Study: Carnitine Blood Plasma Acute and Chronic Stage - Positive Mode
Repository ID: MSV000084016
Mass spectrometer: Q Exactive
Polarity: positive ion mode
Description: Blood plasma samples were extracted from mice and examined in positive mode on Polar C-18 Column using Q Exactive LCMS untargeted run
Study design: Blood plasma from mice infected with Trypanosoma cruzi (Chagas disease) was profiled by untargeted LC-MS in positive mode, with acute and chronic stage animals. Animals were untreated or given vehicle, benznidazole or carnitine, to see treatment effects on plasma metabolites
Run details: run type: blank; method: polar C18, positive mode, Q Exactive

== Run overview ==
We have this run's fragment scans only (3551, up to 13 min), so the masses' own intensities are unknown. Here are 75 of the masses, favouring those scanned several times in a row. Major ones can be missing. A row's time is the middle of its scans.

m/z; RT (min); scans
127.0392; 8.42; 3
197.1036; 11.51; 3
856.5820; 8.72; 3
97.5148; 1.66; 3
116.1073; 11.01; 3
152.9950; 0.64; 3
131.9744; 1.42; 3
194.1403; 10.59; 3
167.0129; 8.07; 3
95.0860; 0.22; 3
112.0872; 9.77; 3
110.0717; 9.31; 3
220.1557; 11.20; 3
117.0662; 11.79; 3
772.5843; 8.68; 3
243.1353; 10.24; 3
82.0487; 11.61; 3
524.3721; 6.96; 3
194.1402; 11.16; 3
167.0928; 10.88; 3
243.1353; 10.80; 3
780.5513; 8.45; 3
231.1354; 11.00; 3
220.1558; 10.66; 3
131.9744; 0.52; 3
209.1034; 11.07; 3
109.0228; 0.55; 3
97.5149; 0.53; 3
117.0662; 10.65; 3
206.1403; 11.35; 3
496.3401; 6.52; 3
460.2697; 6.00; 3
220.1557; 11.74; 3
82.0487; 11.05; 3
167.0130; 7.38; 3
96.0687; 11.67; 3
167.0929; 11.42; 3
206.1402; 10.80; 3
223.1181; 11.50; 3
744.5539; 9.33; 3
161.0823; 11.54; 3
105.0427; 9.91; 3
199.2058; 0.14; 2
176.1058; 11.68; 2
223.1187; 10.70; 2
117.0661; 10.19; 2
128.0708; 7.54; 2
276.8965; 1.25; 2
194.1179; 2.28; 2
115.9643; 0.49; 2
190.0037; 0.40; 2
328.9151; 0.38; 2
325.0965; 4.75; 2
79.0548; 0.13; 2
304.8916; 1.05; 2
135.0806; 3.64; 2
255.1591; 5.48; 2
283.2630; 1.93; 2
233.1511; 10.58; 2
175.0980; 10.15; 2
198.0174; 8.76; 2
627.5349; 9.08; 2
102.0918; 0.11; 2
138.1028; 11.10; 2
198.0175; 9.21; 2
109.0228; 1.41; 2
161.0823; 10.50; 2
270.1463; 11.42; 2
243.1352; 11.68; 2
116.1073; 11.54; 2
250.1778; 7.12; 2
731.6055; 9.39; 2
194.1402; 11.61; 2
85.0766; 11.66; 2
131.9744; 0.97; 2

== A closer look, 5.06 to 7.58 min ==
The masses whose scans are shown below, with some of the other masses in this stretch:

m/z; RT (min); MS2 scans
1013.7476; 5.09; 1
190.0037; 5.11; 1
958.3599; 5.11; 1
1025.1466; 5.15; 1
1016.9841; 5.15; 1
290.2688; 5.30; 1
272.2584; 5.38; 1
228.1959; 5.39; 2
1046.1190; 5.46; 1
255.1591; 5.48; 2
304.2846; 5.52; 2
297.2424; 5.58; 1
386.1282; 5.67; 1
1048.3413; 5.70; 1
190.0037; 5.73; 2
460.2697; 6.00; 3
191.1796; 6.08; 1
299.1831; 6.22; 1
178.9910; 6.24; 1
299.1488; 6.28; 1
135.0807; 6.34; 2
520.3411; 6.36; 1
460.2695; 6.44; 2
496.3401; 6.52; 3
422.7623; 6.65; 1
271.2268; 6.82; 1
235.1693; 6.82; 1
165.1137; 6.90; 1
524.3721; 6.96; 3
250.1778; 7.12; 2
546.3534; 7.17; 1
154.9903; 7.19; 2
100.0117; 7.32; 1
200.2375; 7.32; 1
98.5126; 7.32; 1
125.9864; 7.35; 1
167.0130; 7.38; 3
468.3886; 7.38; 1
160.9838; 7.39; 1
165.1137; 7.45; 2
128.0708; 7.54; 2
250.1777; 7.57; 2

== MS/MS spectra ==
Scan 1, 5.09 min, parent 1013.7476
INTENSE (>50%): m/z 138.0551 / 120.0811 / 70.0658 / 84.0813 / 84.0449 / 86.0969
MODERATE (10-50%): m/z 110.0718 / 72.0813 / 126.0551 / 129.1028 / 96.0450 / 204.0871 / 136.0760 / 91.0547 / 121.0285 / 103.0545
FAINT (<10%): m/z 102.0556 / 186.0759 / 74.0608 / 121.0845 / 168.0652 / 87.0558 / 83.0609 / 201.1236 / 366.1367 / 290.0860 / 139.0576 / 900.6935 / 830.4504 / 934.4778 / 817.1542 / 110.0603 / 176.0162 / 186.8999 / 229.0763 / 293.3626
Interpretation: Low-mass fragments fit 129.1028 C6H13N2O+, 120.0811 C8H10N+, 103.0545 C8H7+, 102.0556 C4H8NO2+, 96.0450 C5H6NO+, 91.0547 C7H7+, 87.0558 C3H7N2O+, 86.0969 C5H12N+, 84.0813 C5H10N+, 84.0449 C4H6NO+, 83.0609 C4H7N2+, 74.0608 C3H8NO+, 72.0813 C4H10N+, 70.0658 C4H8N+.

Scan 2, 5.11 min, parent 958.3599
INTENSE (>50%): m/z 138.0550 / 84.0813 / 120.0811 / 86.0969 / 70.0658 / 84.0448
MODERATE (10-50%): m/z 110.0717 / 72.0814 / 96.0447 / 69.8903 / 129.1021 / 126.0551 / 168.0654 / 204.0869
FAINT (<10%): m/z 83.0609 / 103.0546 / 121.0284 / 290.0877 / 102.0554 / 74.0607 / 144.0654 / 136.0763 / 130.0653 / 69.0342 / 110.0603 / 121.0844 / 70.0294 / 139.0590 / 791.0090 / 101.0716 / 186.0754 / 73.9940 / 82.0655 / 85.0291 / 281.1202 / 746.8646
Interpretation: Low-mass fragments fit 144.0654 C6H10NO3+, 136.0763 C8H10NO+, 130.0653 C9H8N+, 120.0811 C8H10N+, 103.0546 C8H7+, 102.0554 C4H8NO2+, 101.0716 C4H9N2O+, 86.0969 C5H12N+, 84.0813 C5H10N+, 84.0448 C4H6NO+, 83.0609 C4H7N2+, 74.0607 C3H8NO+, 72.0814 C4H10N+, 70.0658 C4H8N+, 70.0294 C3H4NO+, 69.0342 C4H5O+.

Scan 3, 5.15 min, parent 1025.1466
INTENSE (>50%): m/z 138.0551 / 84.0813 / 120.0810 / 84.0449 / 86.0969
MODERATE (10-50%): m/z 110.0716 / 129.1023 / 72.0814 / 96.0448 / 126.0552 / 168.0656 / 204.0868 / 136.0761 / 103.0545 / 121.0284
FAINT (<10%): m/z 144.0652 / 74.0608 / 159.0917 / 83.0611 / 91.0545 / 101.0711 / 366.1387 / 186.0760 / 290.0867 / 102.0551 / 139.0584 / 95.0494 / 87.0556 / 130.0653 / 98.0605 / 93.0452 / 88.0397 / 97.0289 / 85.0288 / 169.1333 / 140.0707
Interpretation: Low-mass fragments fit 159.0917 C10H11N2+, 144.0652 C6H10NO3+, 130.0653 C9H8N+, 120.0810 C8H10N+, 103.0545 C8H7+, 102.0551 C4H8NO2+, 101.0711 C4H9N2O+, 98.0605 C5H8NO+, 96.0448 C5H6NO+, 91.0545 C7H7+, 87.0556 C3H7N2O+, 86.0969 C5H12N+, 84.0813 C5H10N+, 84.0449 C4H6NO+, 83.0611 C4H7N2+, 74.0608 C3H8NO+, 72.0814 C4H10N+.

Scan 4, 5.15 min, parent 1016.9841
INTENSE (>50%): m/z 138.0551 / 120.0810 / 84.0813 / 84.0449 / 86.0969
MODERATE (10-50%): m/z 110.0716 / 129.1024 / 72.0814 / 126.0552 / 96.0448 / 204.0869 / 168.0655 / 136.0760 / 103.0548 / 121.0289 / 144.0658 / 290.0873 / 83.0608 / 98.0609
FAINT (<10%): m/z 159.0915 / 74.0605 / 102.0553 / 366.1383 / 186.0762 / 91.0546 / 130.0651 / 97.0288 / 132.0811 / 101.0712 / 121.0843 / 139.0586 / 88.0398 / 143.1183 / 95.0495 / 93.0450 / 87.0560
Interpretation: Low-mass fragments fit 159.0915 C10H11N2+, 144.0658 C6H10NO3+, 132.0811 C9H10N+, 130.0651 C9H8N+, 120.0810 C8H10N+, 103.0548 C8H7+, 102.0553 C4H8NO2+, 101.0712 C4H9N2O+, 98.0609 C5H8NO+, 97.0288 C5H5O2+, 96.0448 C5H6NO+, 93.0450 C5H5N2+, 91.0546 C7H7+, 88.0398 C3H6NO2+, 87.0560 C3H7N2O+, 86.0969 C5H12N+, 84.0813 C5H10N+, 84.0449 C4H6NO+, 83.0608 C4H7N2+, 74.0605 C3H8NO+, 72.0814 C4H10N+.

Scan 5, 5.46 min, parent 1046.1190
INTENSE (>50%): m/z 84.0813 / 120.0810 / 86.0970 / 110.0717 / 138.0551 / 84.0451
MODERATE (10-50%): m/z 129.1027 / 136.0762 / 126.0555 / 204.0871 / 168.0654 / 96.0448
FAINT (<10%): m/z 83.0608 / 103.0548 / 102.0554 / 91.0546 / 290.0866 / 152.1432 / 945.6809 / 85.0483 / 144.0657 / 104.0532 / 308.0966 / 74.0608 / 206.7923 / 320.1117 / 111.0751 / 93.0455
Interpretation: Low-mass fragments fit 152.1432 C10H18N+, 144.0657 C6H10NO3+, 136.0762 C8H10NO+, 126.0555 C6H8NO2+, 120.0810 C8H10N+, 103.0548 C8H7+, 102.0554 C4H8NO2+, 91.0546 C7H7+, 86.0970 C5H12N+, 84.0813 C5H10N+, 84.0451 C4H6NO+, 83.0608 C4H7N2+, 74.0608 C3H8NO+.

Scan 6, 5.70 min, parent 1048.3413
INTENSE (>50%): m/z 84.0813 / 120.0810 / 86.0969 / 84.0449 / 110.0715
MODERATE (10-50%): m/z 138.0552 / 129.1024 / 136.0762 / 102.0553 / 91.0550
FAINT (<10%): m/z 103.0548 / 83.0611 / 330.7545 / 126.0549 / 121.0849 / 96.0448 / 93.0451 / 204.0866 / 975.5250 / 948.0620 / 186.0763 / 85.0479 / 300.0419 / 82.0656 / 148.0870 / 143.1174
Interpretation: Low-mass fragments fit 120.0810 C8H10N+, 110.0715 C5H8N3+, 103.0548 C8H7+, 102.0553 C4H8NO2+, 96.0448 C5H6NO+, 93.0451 C5H5N2+, 91.0550 C7H7+, 86.0969 C5H12N+, 84.0813 C5H10N+, 84.0449 C4H6NO+, 83.0611 C4H7N2+, 82.0656 C5H8N+.

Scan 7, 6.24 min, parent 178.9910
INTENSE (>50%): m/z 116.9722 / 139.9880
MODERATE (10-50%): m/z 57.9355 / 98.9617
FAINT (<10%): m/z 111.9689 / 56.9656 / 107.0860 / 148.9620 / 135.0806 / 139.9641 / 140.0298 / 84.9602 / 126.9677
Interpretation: Likely inorganic or metal-containing ion.

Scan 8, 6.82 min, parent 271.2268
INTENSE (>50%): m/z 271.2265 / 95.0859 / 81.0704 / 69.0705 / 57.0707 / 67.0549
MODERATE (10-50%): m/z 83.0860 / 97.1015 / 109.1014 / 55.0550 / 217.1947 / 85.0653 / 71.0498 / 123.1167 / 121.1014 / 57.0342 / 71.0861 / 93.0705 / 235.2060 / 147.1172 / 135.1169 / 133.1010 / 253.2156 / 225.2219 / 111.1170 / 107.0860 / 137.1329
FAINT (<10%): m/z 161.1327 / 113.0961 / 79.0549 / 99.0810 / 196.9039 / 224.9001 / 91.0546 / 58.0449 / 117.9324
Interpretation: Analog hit: FA 18:2;O | [M+H]+ | delta -26.0157 | -C2H2. Likely C16H30O3, observed as [M+H]+. Reads as C2H2 fewer. The link is tentative.
Peak formulas, by exact mass:
55.0550 C4H7+
57.0342 C3H5O+
57.0707 C4H9+
67.0549 C5H7+
69.0705 C5H9+
71.0498 C4H7O+
71.0861 C5H11+
79.0549 C6H7+
81.0704 C6H9+ (C10H22O3 lost)
83.0860 C6H11+ (C10H20O3 lost)
85.0653 C5H9O+ (C11H22O2 lost)
91.0546 C7H7+
93.0705 C7H9+
95.0859 C7H11+ (C9H20O3 lost)
97.1015 C7H13+ (C9H18O3 lost)
99.0810 C6H11O+ (C10H20O2 lost)
107.0860 C8H11+
109.1014 C8H13+ (C8H18O3 lost)
111.1170 C8H15+ (C8H16O3 lost)
113.0961 C7H13O+ (C9H18O2 lost)
121.1014 C9H13+
123.1167 C9H15+ (C7H16O3 lost)
133.1010 C10H13+
135.1169 C10H15+
137.1329 C10H17+ (C6H14O3 lost)
147.1172 C11H15+
217.1947 C16H25+ (3 H2O lost)
235.2060 C16H27O+ (2 H2O lost)
253.2156 C16H29O2+ (H2O lost)
271.2265 C16H31O3+ precursor

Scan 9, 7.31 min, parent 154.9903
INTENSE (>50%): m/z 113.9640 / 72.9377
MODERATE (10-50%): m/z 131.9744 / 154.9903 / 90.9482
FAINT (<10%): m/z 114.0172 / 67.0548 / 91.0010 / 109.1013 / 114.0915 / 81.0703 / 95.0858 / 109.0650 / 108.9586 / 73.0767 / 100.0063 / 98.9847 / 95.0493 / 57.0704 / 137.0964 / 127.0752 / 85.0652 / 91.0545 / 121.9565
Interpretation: Likely inorganic or metal-containing ion.

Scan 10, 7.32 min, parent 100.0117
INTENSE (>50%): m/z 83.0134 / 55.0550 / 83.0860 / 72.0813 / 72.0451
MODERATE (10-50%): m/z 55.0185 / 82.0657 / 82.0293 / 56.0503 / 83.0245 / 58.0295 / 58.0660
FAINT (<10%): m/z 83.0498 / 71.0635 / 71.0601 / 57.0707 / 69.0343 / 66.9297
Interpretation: No confident match or formula.

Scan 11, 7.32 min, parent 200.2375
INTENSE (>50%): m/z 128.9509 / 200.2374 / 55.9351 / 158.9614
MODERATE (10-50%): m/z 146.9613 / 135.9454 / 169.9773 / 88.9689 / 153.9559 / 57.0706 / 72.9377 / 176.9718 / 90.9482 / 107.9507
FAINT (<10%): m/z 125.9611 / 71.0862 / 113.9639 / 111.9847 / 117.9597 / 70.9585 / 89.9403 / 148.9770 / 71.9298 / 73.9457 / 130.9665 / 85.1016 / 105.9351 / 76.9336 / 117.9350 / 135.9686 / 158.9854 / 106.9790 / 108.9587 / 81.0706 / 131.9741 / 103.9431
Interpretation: Best ion formula, uncertain: C13H30N+. This spectrum alone may not be enough to confirm it. Some main peaks are unassigned, so the spectrum may be mixed.

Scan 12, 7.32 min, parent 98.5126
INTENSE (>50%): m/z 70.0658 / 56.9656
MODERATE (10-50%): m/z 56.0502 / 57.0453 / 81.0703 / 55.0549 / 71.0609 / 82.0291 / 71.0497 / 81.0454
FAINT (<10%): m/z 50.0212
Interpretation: Not annotated.

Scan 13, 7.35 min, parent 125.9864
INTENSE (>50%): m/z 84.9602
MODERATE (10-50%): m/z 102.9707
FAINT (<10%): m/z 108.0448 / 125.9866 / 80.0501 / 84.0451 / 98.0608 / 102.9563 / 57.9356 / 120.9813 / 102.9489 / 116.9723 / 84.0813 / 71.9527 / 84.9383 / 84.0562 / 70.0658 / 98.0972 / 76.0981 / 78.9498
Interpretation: Probably not a sample metabolite as such: calcium adduct ion, CaC3H4NO2+.

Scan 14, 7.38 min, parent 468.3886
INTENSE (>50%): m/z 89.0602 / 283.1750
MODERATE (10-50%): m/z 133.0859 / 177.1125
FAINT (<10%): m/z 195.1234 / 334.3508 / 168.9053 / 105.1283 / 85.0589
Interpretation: Likely formula C24H50O7 ([M+NH4]+, ion C24H54NO7+). Class: Organooxygen compounds.
Peak formulas, by exact mass:
195.1234 C8H19O5+
283.1750 C12H27O7+ (C12H27N lost)
Ranked candidates for C24H50O7 [M+NH4]+:
Hexaethylene glycol monododecyl ether, CCCCCCCCCCCCOCCOCCOCCOCCOCCOCCO: 38%
CCCCCCCCCCC(C)OCCOCCOCCOCCOCCOCCO (in silico): 5%
other: 57%

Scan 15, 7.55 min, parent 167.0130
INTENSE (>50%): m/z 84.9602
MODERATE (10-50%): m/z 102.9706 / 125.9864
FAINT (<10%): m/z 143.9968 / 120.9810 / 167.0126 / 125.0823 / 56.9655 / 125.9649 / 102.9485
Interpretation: Likely inorganic or metal-containing ion.

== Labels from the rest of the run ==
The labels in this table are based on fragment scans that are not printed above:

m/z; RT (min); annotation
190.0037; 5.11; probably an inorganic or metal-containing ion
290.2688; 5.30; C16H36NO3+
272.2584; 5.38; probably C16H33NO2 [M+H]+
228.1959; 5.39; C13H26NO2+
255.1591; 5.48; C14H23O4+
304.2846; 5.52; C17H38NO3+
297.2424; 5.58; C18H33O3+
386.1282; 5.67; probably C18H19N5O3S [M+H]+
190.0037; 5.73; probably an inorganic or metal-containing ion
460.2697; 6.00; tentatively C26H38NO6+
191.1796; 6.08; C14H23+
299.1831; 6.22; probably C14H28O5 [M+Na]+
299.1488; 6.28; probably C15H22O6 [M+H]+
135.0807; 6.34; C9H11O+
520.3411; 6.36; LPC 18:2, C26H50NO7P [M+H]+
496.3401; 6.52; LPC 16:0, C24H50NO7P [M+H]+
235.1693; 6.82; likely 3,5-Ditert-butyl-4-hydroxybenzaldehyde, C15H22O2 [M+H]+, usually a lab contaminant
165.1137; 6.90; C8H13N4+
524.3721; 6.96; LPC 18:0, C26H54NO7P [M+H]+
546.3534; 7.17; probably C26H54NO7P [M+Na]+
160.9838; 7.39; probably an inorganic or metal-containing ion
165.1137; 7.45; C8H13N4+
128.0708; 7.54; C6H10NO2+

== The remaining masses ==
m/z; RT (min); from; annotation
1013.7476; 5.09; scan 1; unlabelled
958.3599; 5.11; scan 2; unlabelled
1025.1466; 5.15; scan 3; unlabelled
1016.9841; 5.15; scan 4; unlabelled
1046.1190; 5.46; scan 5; unlabelled
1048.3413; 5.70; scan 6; unlabelled
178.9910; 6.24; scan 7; probably an inorganic or metal-containing ion
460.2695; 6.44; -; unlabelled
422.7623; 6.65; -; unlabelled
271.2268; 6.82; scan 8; probably C16H30O3 [M+H]+
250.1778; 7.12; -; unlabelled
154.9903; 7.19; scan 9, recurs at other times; probably an inorganic or metal-containing ion (perhaps background, or a peak's tail)
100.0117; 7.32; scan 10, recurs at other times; unlabelled (perhaps background, or a peak's tail)
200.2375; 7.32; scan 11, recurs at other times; tentatively C13H30N+ (the spectrum may be mixed) (perhaps background, or a peak's tail)
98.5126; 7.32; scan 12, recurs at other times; unlabelled (perhaps background, or a peak's tail)
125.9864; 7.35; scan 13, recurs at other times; probably a calcium adduct ion (perhaps background, or a peak's tail)
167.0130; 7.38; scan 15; probably an inorganic or metal-containing ion
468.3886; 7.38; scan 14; probably C24H50O7 [M+NH4]+
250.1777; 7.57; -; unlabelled